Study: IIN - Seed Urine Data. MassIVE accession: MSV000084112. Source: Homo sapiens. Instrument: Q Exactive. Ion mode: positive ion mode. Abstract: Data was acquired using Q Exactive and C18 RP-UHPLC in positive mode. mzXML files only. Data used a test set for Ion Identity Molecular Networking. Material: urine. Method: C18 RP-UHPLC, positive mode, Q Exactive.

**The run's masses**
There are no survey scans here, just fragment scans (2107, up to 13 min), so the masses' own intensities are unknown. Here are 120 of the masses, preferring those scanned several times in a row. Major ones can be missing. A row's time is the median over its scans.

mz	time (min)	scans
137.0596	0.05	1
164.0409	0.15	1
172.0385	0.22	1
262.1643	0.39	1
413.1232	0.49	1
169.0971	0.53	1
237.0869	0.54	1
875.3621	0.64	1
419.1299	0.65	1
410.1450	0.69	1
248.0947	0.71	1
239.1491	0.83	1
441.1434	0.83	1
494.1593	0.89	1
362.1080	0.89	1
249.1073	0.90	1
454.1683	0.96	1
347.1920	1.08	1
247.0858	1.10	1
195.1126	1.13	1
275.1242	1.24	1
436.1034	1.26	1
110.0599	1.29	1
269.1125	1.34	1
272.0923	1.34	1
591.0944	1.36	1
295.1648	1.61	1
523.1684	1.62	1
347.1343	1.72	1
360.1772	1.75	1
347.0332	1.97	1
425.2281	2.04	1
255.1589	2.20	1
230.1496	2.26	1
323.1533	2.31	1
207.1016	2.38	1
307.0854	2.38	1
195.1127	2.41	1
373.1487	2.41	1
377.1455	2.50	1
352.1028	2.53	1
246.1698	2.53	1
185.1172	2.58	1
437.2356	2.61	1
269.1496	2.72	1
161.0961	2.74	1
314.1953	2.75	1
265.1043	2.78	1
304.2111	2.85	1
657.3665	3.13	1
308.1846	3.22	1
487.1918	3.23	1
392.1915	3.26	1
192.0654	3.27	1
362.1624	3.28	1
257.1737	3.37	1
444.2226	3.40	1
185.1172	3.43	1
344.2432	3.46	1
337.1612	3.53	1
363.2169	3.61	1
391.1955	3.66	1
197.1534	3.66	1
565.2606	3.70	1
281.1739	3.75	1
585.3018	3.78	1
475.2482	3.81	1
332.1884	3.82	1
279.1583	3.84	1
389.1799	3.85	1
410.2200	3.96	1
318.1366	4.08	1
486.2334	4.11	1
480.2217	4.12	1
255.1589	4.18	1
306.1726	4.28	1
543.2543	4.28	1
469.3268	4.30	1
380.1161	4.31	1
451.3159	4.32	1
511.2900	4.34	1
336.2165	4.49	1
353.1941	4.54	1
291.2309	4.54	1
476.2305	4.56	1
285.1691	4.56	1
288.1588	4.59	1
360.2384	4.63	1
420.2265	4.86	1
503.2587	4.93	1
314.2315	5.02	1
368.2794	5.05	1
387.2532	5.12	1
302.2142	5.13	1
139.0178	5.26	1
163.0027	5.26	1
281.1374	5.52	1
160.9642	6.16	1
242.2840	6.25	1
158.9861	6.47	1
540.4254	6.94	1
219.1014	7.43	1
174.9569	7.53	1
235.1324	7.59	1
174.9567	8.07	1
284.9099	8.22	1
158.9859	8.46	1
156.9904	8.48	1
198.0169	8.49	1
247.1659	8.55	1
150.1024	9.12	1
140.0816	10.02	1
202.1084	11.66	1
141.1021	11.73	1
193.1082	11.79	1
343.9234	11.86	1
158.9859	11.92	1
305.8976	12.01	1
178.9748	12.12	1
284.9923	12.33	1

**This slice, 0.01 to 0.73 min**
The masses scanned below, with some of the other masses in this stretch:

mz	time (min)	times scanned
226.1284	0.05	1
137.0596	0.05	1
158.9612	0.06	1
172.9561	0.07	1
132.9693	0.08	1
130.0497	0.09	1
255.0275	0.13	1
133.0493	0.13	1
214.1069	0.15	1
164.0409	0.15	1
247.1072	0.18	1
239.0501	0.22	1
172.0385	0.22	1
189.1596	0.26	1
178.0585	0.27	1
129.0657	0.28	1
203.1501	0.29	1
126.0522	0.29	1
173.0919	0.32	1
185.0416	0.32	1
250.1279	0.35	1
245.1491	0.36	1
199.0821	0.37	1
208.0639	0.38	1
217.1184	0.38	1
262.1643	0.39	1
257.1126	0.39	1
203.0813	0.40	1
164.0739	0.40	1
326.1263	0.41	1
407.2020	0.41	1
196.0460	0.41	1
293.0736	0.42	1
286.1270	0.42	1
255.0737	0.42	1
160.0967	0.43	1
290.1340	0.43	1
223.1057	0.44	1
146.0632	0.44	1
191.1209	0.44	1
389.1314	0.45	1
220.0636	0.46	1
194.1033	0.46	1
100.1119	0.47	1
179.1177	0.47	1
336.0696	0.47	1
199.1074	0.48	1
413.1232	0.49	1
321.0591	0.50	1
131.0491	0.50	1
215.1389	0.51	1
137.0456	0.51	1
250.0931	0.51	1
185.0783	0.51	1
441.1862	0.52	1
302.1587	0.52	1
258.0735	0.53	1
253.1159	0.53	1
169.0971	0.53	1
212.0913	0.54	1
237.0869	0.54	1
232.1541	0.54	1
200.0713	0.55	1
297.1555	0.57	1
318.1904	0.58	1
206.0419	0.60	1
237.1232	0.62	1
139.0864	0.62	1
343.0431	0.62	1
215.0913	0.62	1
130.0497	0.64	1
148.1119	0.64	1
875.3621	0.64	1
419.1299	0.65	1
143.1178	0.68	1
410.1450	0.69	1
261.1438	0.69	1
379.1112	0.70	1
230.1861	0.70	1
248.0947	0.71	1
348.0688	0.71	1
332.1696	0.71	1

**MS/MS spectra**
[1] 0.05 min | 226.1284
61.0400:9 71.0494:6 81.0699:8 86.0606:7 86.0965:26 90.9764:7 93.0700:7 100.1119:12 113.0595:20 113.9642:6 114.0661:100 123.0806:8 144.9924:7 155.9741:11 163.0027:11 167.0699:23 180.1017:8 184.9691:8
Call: Tentative composition C8H20NO6+. Another ion of the same compound would help confirm this.

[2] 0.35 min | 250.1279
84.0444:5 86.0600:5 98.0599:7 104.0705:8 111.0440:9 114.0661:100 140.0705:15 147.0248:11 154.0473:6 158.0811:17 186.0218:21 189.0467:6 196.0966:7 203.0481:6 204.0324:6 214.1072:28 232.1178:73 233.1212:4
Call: Likely formula C10H19NO6 ([M+H]+, ion C10H20NO6+).
Peak formulas, by exact mass:
- 232.1178 = C10H18NO5+ (loss of H2O)
- 214.1072 = C10H16NO4+ (loss of 2 H2O)
- 196.0966 = C10H14NO3+ (loss of 3 H2O)
- 158.0811 = C7H12NO3+ (loss of C3H8O3)
- 140.0705 = C7H10NO2+
- 111.0440 = C6H7O2+
- 104.0705 = C4H10NO2+
- 98.0599 = C5H8NO+
- 86.0600 = C4H8NO+
- 84.0444 = C4H6NO+

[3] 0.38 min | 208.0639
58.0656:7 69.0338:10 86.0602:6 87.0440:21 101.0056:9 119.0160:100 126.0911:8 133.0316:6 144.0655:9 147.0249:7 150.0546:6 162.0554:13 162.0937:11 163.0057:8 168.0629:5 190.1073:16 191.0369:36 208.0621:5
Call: The ion is C7H14NO4S+. Likely class: Carboxylic acids and derivatives.
Peak formulas, by exact mass:
- 208.0621 = C7H14NO4S+ precursor
- 191.0369 = C7H11O4S+ (loss of NH3)
- 163.0057 = C5H7O4S+ (loss of C2H7N)
- 144.0655 = C6H10NO3+ (loss of CH4OS)
- 133.0316 = C5H9O2S+ (loss of C2H5NO2)
- 126.0911 = C7H12NO+ (loss of H2O3S)
- 119.0160 = C4H7O2S+ (loss of C3H7NO2)
- 101.0056 = C4H5OS+
- 87.0440 = C4H7O2+
- 86.0602 = C4H8NO+
- 69.0338 = C4H5O+
- 58.0656 = C3H8N+

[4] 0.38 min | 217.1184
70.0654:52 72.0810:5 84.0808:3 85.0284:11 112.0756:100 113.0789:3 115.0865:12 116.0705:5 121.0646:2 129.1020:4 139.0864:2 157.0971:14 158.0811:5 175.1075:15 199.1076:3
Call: [M+H]+, C9H16N2O4, CC(=O)NCCCC(NC(C)=O)C(=O)O, 2,5-Bis(acetylamino)pentanoic acid [level 2].
Peak formulas, by exact mass:
- 199.1076 = C9H15N2O3+ (loss of H2O)
- 175.1075 = C7H15N2O3+ (loss of C2H2O)
- 158.0811 = C7H12NO3+ (loss of C2H5NO)
- 157.0971 = C7H13N2O2+ (loss of C2H4O2)
- 139.0864 = C7H11N2O+ (loss of C2H6O3)
- 129.1020 = C6H13N2O+ (loss of C3H4O3)
- 121.0646 = C8H9O+
- 116.0705 = C5H10NO2+
- 115.0865 = C5H11N2O+
- 112.0756 = C6H10NO+
- 85.0284 = C4H5O2+
- 84.0808 = C5H10N+
- 72.0810 = C4H10N+
- 70.0654 = C4H8N+

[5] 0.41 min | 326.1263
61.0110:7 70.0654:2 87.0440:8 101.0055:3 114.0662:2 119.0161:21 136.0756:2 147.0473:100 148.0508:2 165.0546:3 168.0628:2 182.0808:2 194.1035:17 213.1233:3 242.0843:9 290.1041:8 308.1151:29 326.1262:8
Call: Likely formula C12H23NO7S ([M+H]+, ion C12H24NO7S+).
Peak formulas, by exact mass:
- 326.1262 = C12H24NO7S+ precursor
- 308.1151 = C12H22NO6S+ (loss of H2O)
- 290.1041 = C12H20NO5S+ (loss of 2 H2O)
- 242.0843 = C11H16NO3S+
- 147.0473 = C6H11O2S+
- 119.0161 = C4H7O2S+
- 87.0440 = C4H7O2+
- 61.0110 = C2H5S+

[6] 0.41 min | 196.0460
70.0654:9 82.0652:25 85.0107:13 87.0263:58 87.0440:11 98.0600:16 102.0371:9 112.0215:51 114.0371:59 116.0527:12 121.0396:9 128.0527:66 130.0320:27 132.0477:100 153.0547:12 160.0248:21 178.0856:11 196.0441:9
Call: Likely formula C6H13NO2S2 ([M+H]+, ion C6H14NO2S2+).
Peak formulas, by exact mass:
- 196.0441 = C6H14NO2S2+ precursor
- 160.0248 = C6H10NS2+ (loss of 2 H2O)
- 132.0477 = C5H10NOS+ (loss of CH4OS)
- 130.0320 = C5H8NOS+
- 128.0527 = C6H10NS+
- 116.0527 = C5H10NS+ (loss of CH4O2S)
- 114.0371 = C5H8NS+
- 112.0215 = C5H6NS+
- 102.0371 = C4H8NS+ (loss of C2H6O2S)
- 98.0600 = C5H8NO+
- 87.0440 = C4H7O2+
- 87.0263 = C4H7S+
- 85.0107 = C4H5S+
- 82.0652 = C5H8N+
- 70.0654 = C4H8N+

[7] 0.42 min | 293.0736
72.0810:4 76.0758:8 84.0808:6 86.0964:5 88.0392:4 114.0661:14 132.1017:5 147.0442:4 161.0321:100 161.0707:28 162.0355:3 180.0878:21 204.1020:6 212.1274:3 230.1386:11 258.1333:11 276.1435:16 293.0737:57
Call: Tentative composition C11H14N2NaO6+.
Peak formulas, by exact mass:
- 293.0737 = C11H14N2NaO6+ precursor
- 161.0707 = C9H9N2O+
- 161.0321 = C6H6N2NaO2+
- 147.0442 = C9H7O2+
- 86.0964 = C5H12N+
- 84.0808 = C5H10N+
- 76.0758 = C3H10NO+
- 72.0810 = C4H10N+

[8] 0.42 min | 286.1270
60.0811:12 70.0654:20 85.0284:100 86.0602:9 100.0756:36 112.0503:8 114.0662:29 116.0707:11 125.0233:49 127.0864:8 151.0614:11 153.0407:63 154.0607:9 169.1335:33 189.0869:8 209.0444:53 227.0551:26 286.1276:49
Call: Likely formula C13H19NO6 ([M+H]+, ion C13H20NO6+). This scan alone may not settle the call.
Chance of each structure for C13H19NO6 [M+H]+:
- 5-hydroxymethyl-2-furoylcarnitine, C[N+](C)(C)CC(CC(=O)[O-])OC(=O)c1ccc(CO)o1 41%
- C=C(C(=C)C(=O)OC(CC(=O)[O-])C[N+](C)(C)C)C(=O)O 5%
- other 54%
Peak formulas, by exact mass:
- 286.1276 = C13H20NO6+ precursor
- 227.0551 = C10H11O6+ (loss of C3H9N)
- 209.0444 = C10H9O5+
- 125.0233 = C6H5O3+
- 116.0707 = C5H10NO2+
- 100.0756 = C5H10NO+
- 86.0602 = C4H8NO+
- 85.0284 = C4H5O2+
- 70.0654 = C4H8N+
- 60.0811 = C3H10N+

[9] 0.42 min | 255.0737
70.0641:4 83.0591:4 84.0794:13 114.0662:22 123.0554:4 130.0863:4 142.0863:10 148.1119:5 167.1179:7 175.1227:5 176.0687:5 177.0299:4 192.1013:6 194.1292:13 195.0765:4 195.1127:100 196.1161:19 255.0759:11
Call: Comes out with scan 4, and the two masses fit one molecule, C9H16N2O4, as [M+H]+ there and [M+K]+ here. The ion is then C9H16KN2O4+.

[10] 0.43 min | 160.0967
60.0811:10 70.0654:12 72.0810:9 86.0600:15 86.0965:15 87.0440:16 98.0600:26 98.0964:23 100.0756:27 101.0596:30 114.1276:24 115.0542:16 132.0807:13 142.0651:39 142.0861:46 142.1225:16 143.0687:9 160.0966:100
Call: Likely formula C7H13NO3 ([M+H]+, ion C7H14NO3+).
Peak formulas, by exact mass:
- 160.0966 = C7H14NO3+ precursor
- 142.0861 = C7H12NO2+ (loss of H2O)
- 101.0596 = C5H9O2+ (loss of C2H5NO)
- 100.0756 = C5H10NO+ (loss of C2H4O2)
- 98.0964 = C6H12N+ (loss of CH2O3)
- 98.0600 = C5H8NO+ (loss of C2H6O2)
- 87.0440 = C4H7O2+ (loss of C3H7NO)
- 86.0965 = C5H12N+ (loss of C2H2O3)
- 86.0600 = C4H8NO+ (loss of C3H6O2)
- 72.0810 = C4H10N+ (loss of C3H4O3)
- 70.0654 = C4H8N+ (loss of C3H6O3)
- 60.0811 = C3H10N+

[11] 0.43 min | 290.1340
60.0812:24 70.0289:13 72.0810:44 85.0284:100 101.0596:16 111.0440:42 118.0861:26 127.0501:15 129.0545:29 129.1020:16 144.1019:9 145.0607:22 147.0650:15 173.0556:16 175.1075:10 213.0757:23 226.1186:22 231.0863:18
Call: Likely formula C11H19N3O6 ([M+H]+, ion C11H20N3O6+). This scan alone may not settle the call.
Peak formulas, by exact mass:
- 231.0863 = C10H15O6+ (loss of CH5N3)
- 226.1186 = C10H16N3O3+ (loss of CH2O2 + H2O)
- 213.0757 = C10H13O5+ (loss of CH7N3O)
- 175.1075 = C7H15N2O3+
- 173.0556 = C6H9N2O4+
- 147.0650 = C6H11O4+
- 145.0607 = C5H9N2O3+
- 144.1019 = C7H14NO2+
- 129.1020 = C6H13N2O+
- 129.0545 = C6H9O3+
- 127.0501 = C5H7N2O2+
- 118.0861 = C5H12NO2+
- 111.0440 = C6H7O2+
- 101.0596 = C5H9O2+
- 85.0284 = C4H5O2+
- 72.0810 = C4H10N+
- 70.0289 = C3H4NO+
- 60.0812 = C3H10N+

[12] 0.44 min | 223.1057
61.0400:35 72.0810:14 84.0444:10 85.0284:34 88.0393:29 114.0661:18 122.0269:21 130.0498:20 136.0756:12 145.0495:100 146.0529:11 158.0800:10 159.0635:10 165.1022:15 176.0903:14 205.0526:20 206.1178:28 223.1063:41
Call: By mass alone: 130.0498 C5H8NO3+, 114.0661 C4H8N3O+, 88.0393 C3H6NO2+, 85.0284 C4H5O2+, 84.0444 C4H6NO+, 72.0810 C4H10N+.

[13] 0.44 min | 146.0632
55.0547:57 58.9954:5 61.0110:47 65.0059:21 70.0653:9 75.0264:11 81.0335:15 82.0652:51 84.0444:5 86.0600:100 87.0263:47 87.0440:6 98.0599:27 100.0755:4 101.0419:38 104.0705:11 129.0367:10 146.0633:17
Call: The ion is C6H12NOS+.
Peak formulas, by exact mass:
- 146.0633 = C6H12NOS+ precursor
- 129.0367 = C6H9OS+ (loss of NH3)
- 101.0419 = C5H9S+ (loss of CH3NO)
- 100.0755 = C5H10NO+ (loss of CH2S)
- 98.0599 = C5H8NO+ (loss of CH4S)
- 87.0263 = C4H7S+ (loss of C2H5NO)
- 86.0600 = C4H8NO+ (loss of C2H4S)
- 84.0444 = C4H6NO+ (loss of C2H6S)
- 82.0652 = C5H8N+ (loss of CH4OS)
- 81.0335 = C5H5O+
- 75.0264 = C3H7S+ (loss of C3H5NO)
- 70.0653 = C4H8N+ (loss of C2H4OS)
- 65.0059 = CH5OS+ (loss of C5H7N)
- 61.0110 = C2H5S+ (loss of C4H7NO)
- 58.9954 = C2H3S+ (loss of C4H9NO)
- 55.0547 = C4H7+ (loss of C2H5NOS)

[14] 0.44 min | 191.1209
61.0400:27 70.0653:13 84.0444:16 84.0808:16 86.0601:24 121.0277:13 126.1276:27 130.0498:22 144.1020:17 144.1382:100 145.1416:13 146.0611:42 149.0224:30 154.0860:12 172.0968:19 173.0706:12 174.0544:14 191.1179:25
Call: By mass alone: 144.1382 C8H18NO+, 126.1276 C8H16N+, 86.0601 C4H8NO+, 84.0808 C5H10N+, 70.0653 C4H8N+.

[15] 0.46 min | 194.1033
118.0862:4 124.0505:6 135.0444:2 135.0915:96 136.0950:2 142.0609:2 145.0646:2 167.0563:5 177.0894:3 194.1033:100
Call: Likely formula C8H11N5O ([M+H]+, ion C8H12N5O+).

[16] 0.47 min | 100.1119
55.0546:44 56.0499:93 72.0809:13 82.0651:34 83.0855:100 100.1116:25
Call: Tentatively Cyclohexylamine, NC1CCCCC1 (C6H13N, [M+H]+). Likely class: Organonitrogen compounds.
Chance of each structure for C6H13N [M+H]+:
- Cyclohexylamine, NC1CCCCC1 59%
- other 41%
Peak formulas, by exact mass:
- 100.1116 = C6H14N+ precursor
- 83.0855 = C6H11+ (loss of NH3)
- 72.0809 = C4H10N+ (loss of C2H4)
- 56.0499 = C3H6N+ (loss of C3H8)
- 55.0546 = C4H7+ (loss of C2H7N)

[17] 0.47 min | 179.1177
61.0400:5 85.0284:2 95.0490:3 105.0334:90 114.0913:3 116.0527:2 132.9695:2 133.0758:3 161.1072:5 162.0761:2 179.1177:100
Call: The ion is C10H15N2O+.
Peak formulas, by exact mass:
- 179.1177 = C10H15N2O+ precursor
- 161.1072 = C10H13N2+ (loss of H2O)
- 105.0334 = C7H5O+ (loss of C3H10N2)

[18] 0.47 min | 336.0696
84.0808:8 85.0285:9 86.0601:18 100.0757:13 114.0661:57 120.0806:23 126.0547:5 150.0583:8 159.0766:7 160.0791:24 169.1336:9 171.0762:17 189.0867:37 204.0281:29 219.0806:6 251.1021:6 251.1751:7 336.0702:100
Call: Neutral losses: C5H8O4 to 204.0281. By mass alone: 171.0762 C7H11N2O3+, 159.0766 C6H11N2O3+, 120.0806 C8H10N+, 114.0661 C4H8N3O+, 100.0757 C5H10NO+, 86.0601 C4H8NO+, 85.0285 C4H5O2+, 84.0808 C5H10N+.

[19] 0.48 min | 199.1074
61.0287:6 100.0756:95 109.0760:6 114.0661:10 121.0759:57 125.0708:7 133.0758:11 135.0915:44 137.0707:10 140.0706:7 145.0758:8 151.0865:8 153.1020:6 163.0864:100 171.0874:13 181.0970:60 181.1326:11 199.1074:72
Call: Likely formula C9H14N2O3 ([M+H]+, ion C9H15N2O3+).
Chance of each structure for C9H14N2O3 [M+H]+:
- 2-Methyl-3-(2',3',4'-trihydroxybutyl)pyrazine, Cc1nccnc1CC(O)C(O)CO 36%
- 4-(6-methylpyrazin-2-yl)butane-1,2,3-triol, Cc1cncc(CC(O)C(O)CO)n1 13%
- other 51%
Peak formulas, by exact mass:
- 199.1074 = C9H15N2O3+ precursor
- 181.0970 = C9H13N2O2+ (loss of H2O)
- 163.0864 = C9H11N2O+ (loss of 2 H2O)
- 153.1020 = C8H13N2O+ (loss of CH2O2)
- 151.0865 = C8H11N2O+ (loss of CH4O2)
- 145.0758 = C9H9N2+ (loss of 3 H2O)
- 140.0706 = C7H10NO2+ (loss of C2H5NO)
- 137.0707 = C7H9N2O+ (loss of C2H6O2)
- 135.0915 = C8H11N2+ (loss of CH2O2 + H2O)
- 133.0758 = C8H9N2+
- 125.0708 = C6H9N2O+ (loss of C3H6O2)
- 121.0759 = C7H9N2+ (loss of C2H6O3)
- 109.0760 = C6H9N2+ (loss of C3H6O3)
- 100.0756 = C5H10NO+ (loss of C4H5NO2)
- 61.0287 = C2H5O2+

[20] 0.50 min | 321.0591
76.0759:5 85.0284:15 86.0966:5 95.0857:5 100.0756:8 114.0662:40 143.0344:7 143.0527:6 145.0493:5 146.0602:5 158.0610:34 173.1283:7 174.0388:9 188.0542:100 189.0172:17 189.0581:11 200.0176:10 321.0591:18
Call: Neutral losses: C5H8O4 to 189.0172. By mass alone: 114.0662 C4H8N3O+, 95.0857 C7H11+, 85.0284 C4H5O2+. Candidate ion formulas, none certain: C9H14N4O7P+, score 0.26.

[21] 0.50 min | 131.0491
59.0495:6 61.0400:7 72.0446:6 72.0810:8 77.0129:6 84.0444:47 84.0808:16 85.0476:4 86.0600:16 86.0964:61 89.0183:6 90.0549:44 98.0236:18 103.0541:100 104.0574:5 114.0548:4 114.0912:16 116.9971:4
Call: Neutral losses: CO to 103.0541. By mass alone: 103.0541 C8H7+, 84.0808 C5H10N+.

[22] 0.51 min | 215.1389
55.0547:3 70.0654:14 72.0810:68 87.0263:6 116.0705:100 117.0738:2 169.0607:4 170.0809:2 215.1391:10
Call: Neutral formula C10H18N2O3 ([M+H]+); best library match Valylproline, SMILES CC(C)C(N)C(=O)N1CCCC1C(=O)O.
Peak formulas, by exact mass:
- 215.1391 = C10H19N2O3+ precursor
- 170.0809 = C8H12NO3+ (loss of C2H7N)
- 116.0705 = C5H10NO2+ (loss of C5H9NO)
- 72.0810 = C4H10N+ valine immonium
- 70.0654 = C4H8N+ pyrrolinium (proline/pyrrolidine immonium)
- 55.0547 = C4H7+

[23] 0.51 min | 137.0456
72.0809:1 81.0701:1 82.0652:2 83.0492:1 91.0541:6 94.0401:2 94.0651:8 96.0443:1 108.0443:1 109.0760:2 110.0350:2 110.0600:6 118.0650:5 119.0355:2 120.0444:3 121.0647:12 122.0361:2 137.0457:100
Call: Likely formula C5H4N4O ([M+H]+, ion C5H5N4O+).

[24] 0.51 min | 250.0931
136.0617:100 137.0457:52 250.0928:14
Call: Likely formula C10H11N5O3 ([M+H]+, ion C10H12N5O3+).
Chance of each structure for C10H11N5O3 [M+H]+:
- Nc1ncnc2c1ncn2C1OC(CO)C2OC21 11%
- Nc1ncnc2c1ncn2C1C=C(O)C(CO)O1 (in silico) 7%
- Nc1ncnc2c1ncn2C1OC(CO)=CC1O 6%
- 2-(6-aminopurin-9-yl)-5-methylideneoxolane-3,4-diol, C=C1OC(n2cnc3c(N)ncnc32)C(O)C1O 3%
- other 73%
Peak formulas, by exact mass:
- 250.0928 = C10H12N5O3+ precursor
- 137.0457 = C5H5N4O+
- 136.0617 = C5H6N5+

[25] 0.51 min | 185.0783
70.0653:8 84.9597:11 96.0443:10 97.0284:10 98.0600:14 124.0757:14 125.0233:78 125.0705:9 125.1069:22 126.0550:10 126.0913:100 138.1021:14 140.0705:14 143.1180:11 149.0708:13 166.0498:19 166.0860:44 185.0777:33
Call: Tentative composition C7H14NaO4+. Another ion of the same compound would help confirm this. Some main peaks are unassigned, so the spectrum may be mixed.

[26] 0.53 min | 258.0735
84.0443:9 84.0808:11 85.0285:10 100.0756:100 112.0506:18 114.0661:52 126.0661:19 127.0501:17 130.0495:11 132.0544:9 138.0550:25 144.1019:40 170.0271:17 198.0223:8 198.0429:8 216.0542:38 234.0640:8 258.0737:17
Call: Tentative composition C12H13NNaO4+. Another ion of the same compound would help confirm this.

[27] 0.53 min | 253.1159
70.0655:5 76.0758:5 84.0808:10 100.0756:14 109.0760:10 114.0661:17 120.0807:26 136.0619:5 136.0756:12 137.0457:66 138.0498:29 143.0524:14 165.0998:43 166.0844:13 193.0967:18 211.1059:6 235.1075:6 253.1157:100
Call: Likely formula C10H18N2O4 ([M+Na]+, ion C10H18N2NaO4+).
Chance of each structure for C10H18N2O4 [M+Na]+:
- N,N'-Diacetyl-lysine, CC(=O)NCCCCC(NC(C)=O)C(=O)O 49%
- other 51%
Peak formulas, by exact mass:
- 253.1157 = C10H18N2NaO4+ precursor
- 211.1059 = C8H16N2NaO3+ (loss of C2H2O)
- 193.0967 = C10H13N2O2+
- 166.0844 = C7H13NNaO2+ (loss of C3H5NO2)
- 165.0998 = C7H14N2NaO+ (loss of C3H4O3)
- 136.0756 = C8H10NO+
- 120.0807 = C8H10N+
- 109.0760 = C6H9N2+
- 100.0756 = C5H10NO+
- 84.0808 = C5H10N+
- 76.0758 = C3H10NO+
- 70.0655 = C4H8N+

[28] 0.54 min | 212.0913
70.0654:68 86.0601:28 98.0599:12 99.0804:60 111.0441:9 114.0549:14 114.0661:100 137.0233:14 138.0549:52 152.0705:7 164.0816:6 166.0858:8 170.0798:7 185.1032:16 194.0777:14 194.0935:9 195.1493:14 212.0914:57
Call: Likely formula C10H13NO4 ([M+H]+, ion C10H14NO4+).
Peak formulas, by exact mass:
- 212.0914 = C10H14NO4+ precursor
- 166.0858 = C9H12NO2+ (loss of CH2O2)
- 152.0705 = C8H10NO2+ (loss of C2H4O2)
- 138.0549 = C7H8NO2+ (loss of C3H6O2)
- 137.0233 = C7H5O3+ (loss of C3H9NO)
- 114.0549 = C5H8NO2+ (loss of C5H6O2)
- 111.0441 = C6H7O2+
- 99.0804 = C6H11O+
- 98.0599 = C5H8NO+
- 86.0601 = C4H8NO+
- 70.0654 = C4H8N+

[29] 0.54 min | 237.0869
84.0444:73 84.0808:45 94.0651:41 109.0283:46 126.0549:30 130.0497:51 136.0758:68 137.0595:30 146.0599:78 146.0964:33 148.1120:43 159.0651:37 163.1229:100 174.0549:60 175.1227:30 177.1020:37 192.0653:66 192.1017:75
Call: Tentative composition C11H13N2O4+.
Peak formulas, by exact mass:
- 192.0653 = C10H10NO3+ (loss of CH3NO)
- 174.0549 = C10H8NO2+ (loss of CH5NO2)
- 159.0651 = C7H11O4+ (loss of C4H2N2)
- 146.0964 = C10H12N+ (loss of CHNO4)
- 146.0599 = C9H8NO+ (loss of C2H5NO3)
- 137.0595 = C8H9O2+
- 136.0758 = C8H10NO+
- 130.0497 = C5H8NO3+
- 126.0549 = C6H8NO2+
- 109.0283 = C6H5O2+
- 94.0651 = C6H8N+
- 84.0808 = C5H10N+
- 84.0444 = C4H6NO+

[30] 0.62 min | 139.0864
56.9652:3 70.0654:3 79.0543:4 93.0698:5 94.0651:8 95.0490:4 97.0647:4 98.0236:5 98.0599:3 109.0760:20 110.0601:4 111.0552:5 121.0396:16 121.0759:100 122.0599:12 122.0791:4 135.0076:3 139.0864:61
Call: Likely formula C7H10N2O ([M+H]+, ion C7H11N2O+).
Peak formulas, by exact mass:
- 139.0864 = C7H11N2O+ precursor
- 122.0599 = C7H8NO+ (loss of NH3)
- 121.0759 = C7H9N2+ (loss of H2O)
- 111.0552 = C5H7N2O+ (loss of C2H4)
- 109.0760 = C6H9N2+ (loss of CH2O)
- 97.0647 = C6H9O+ (loss of CH2N2)
- 94.0651 = C6H8N+ (loss of CH3NO)
- 79.0543 = C6H7+ (loss of CH4N2O)

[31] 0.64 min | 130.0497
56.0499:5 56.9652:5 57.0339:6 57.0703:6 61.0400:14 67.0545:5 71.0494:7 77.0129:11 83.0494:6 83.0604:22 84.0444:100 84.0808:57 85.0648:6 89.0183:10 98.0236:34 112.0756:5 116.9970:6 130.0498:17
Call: The ion is C5H8NO3+.
Peak formulas, by exact mass:
- 130.0498 = C5H8NO3+ precursor
- 98.0236 = C4H4NO2+ (loss of CH4O)
- 84.0444 = C4H6NO+ (loss of CH2O2)
- 71.0494 = C4H7O+ (loss of CHNO2)
- 57.0339 = C3H5O+ (loss of C2H3NO2)
- 56.0499 = C3H6N+ (loss of C2H2O3)

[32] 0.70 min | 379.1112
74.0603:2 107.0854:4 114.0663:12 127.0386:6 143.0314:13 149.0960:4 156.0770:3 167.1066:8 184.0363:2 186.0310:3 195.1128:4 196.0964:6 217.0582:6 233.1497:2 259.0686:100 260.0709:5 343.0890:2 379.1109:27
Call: Likely formula C15H20N2O8 ([M+Na]+, ion C15H20N2NaO8+).
Peak formulas, by exact mass:
- 379.1109 = C15H20N2NaO8+ precursor
- 259.0686 = C11H12N2NaO4+
- 217.0582 = C9H10N2NaO3+
- 196.0964 = C10H14NO3+
- 195.1128 = C10H15N2O2+
- 167.1066 = C10H15O2+
- 143.0314 = C4H8NaO4+
- 127.0386 = C6H7O3+
- 107.0854 = C8H11+

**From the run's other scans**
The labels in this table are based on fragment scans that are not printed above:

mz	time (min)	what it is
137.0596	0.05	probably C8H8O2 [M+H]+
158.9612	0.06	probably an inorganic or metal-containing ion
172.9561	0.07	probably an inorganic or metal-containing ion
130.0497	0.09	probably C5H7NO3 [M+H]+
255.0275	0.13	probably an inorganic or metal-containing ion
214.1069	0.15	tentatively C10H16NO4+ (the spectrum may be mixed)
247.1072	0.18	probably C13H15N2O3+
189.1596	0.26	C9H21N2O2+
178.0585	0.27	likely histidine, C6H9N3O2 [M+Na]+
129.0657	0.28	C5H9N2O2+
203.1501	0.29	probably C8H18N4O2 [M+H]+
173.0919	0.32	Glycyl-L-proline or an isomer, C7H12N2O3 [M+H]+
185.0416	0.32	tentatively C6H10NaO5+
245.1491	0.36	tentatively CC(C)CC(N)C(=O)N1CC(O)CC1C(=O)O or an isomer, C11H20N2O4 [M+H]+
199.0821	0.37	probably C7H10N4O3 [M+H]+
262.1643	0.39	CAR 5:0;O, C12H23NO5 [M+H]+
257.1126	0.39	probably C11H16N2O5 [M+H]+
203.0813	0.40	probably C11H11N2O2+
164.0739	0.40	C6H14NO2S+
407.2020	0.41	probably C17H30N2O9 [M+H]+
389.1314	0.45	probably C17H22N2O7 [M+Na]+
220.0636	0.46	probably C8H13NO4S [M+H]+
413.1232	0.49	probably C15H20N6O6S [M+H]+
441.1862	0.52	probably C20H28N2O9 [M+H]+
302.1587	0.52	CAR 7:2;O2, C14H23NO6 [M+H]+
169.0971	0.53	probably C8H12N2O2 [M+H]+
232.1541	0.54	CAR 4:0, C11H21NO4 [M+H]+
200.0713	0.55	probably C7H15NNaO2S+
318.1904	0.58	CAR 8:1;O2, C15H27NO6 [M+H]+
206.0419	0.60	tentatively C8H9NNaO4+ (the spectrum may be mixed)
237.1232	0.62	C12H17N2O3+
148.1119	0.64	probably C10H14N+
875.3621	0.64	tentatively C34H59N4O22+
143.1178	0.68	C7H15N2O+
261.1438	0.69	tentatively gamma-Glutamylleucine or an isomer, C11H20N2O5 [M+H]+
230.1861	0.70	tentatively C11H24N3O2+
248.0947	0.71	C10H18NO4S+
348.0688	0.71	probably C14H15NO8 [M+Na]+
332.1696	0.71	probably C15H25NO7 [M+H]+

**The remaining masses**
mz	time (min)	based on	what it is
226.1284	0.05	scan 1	tentatively C8H20NO6+
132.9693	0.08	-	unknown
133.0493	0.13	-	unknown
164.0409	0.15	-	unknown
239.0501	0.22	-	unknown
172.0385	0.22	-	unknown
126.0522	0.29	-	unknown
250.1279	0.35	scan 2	probably C10H19NO6 [M+H]+
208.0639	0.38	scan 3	C7H14NO4S+
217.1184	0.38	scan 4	putatively 2,5-Bis(acetylamino)pentanoic acid, C9H16N2O4 [M+H]+
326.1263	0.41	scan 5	probably C12H23NO7S [M+H]+
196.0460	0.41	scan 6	probably C6H13NO2S2 [M+H]+
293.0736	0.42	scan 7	tentatively C11H14N2NaO6+
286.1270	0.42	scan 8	probably C13H19NO6 [M+H]+
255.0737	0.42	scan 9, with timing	probably [M+K]+ of the molecule that gives 217.1184 (putatively 2,5-Bis(acetylamino)pentanoic acid)
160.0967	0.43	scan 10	probably C7H13NO3 [M+H]+
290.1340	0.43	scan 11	probably C11H19N3O6 [M+H]+
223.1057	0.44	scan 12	unknown
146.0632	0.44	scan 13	C6H12NOS+
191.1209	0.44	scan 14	unknown
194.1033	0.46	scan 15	probably C8H11N5O [M+H]+
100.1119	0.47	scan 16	tentatively Cyclohexylamine, C6H13N [M+H]+, usually a lab contaminant
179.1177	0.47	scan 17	C10H15N2O+
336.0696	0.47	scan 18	unknown
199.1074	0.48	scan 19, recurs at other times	probably C9H14N2O3 [M+H]+ (perhaps background, or a peak's tail)
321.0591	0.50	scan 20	unknown
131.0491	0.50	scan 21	unknown
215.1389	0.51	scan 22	putatively Valylproline, C10H18N2O3 [M+H]+
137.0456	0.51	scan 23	probably C5H4N4O [M+H]+
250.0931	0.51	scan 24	probably C10H11N5O3 [M+H]+
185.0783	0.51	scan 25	tentatively C7H14NaO4+ (the spectrum may be mixed)
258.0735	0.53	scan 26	tentatively C12H13NNaO4+
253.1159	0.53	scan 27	probably C10H18N2O4 [M+Na]+
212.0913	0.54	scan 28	probably C10H13NO4 [M+H]+
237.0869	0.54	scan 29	tentatively C11H13N2O4+
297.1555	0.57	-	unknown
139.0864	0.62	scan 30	probably C7H10N2O [M+H]+
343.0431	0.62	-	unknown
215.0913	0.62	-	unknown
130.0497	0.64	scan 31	C5H8NO3+
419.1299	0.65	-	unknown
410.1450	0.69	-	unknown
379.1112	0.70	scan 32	probably C15H20N2O8 [M+Na]+

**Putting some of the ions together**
- At 0.38 min, 2 masses probably come from one molecule, putatively 2,5-Bis(acetylamino)pentanoic acid (C9H16N2O4): 217.1184 [M+H]+ and 255.0737 [M+K]+.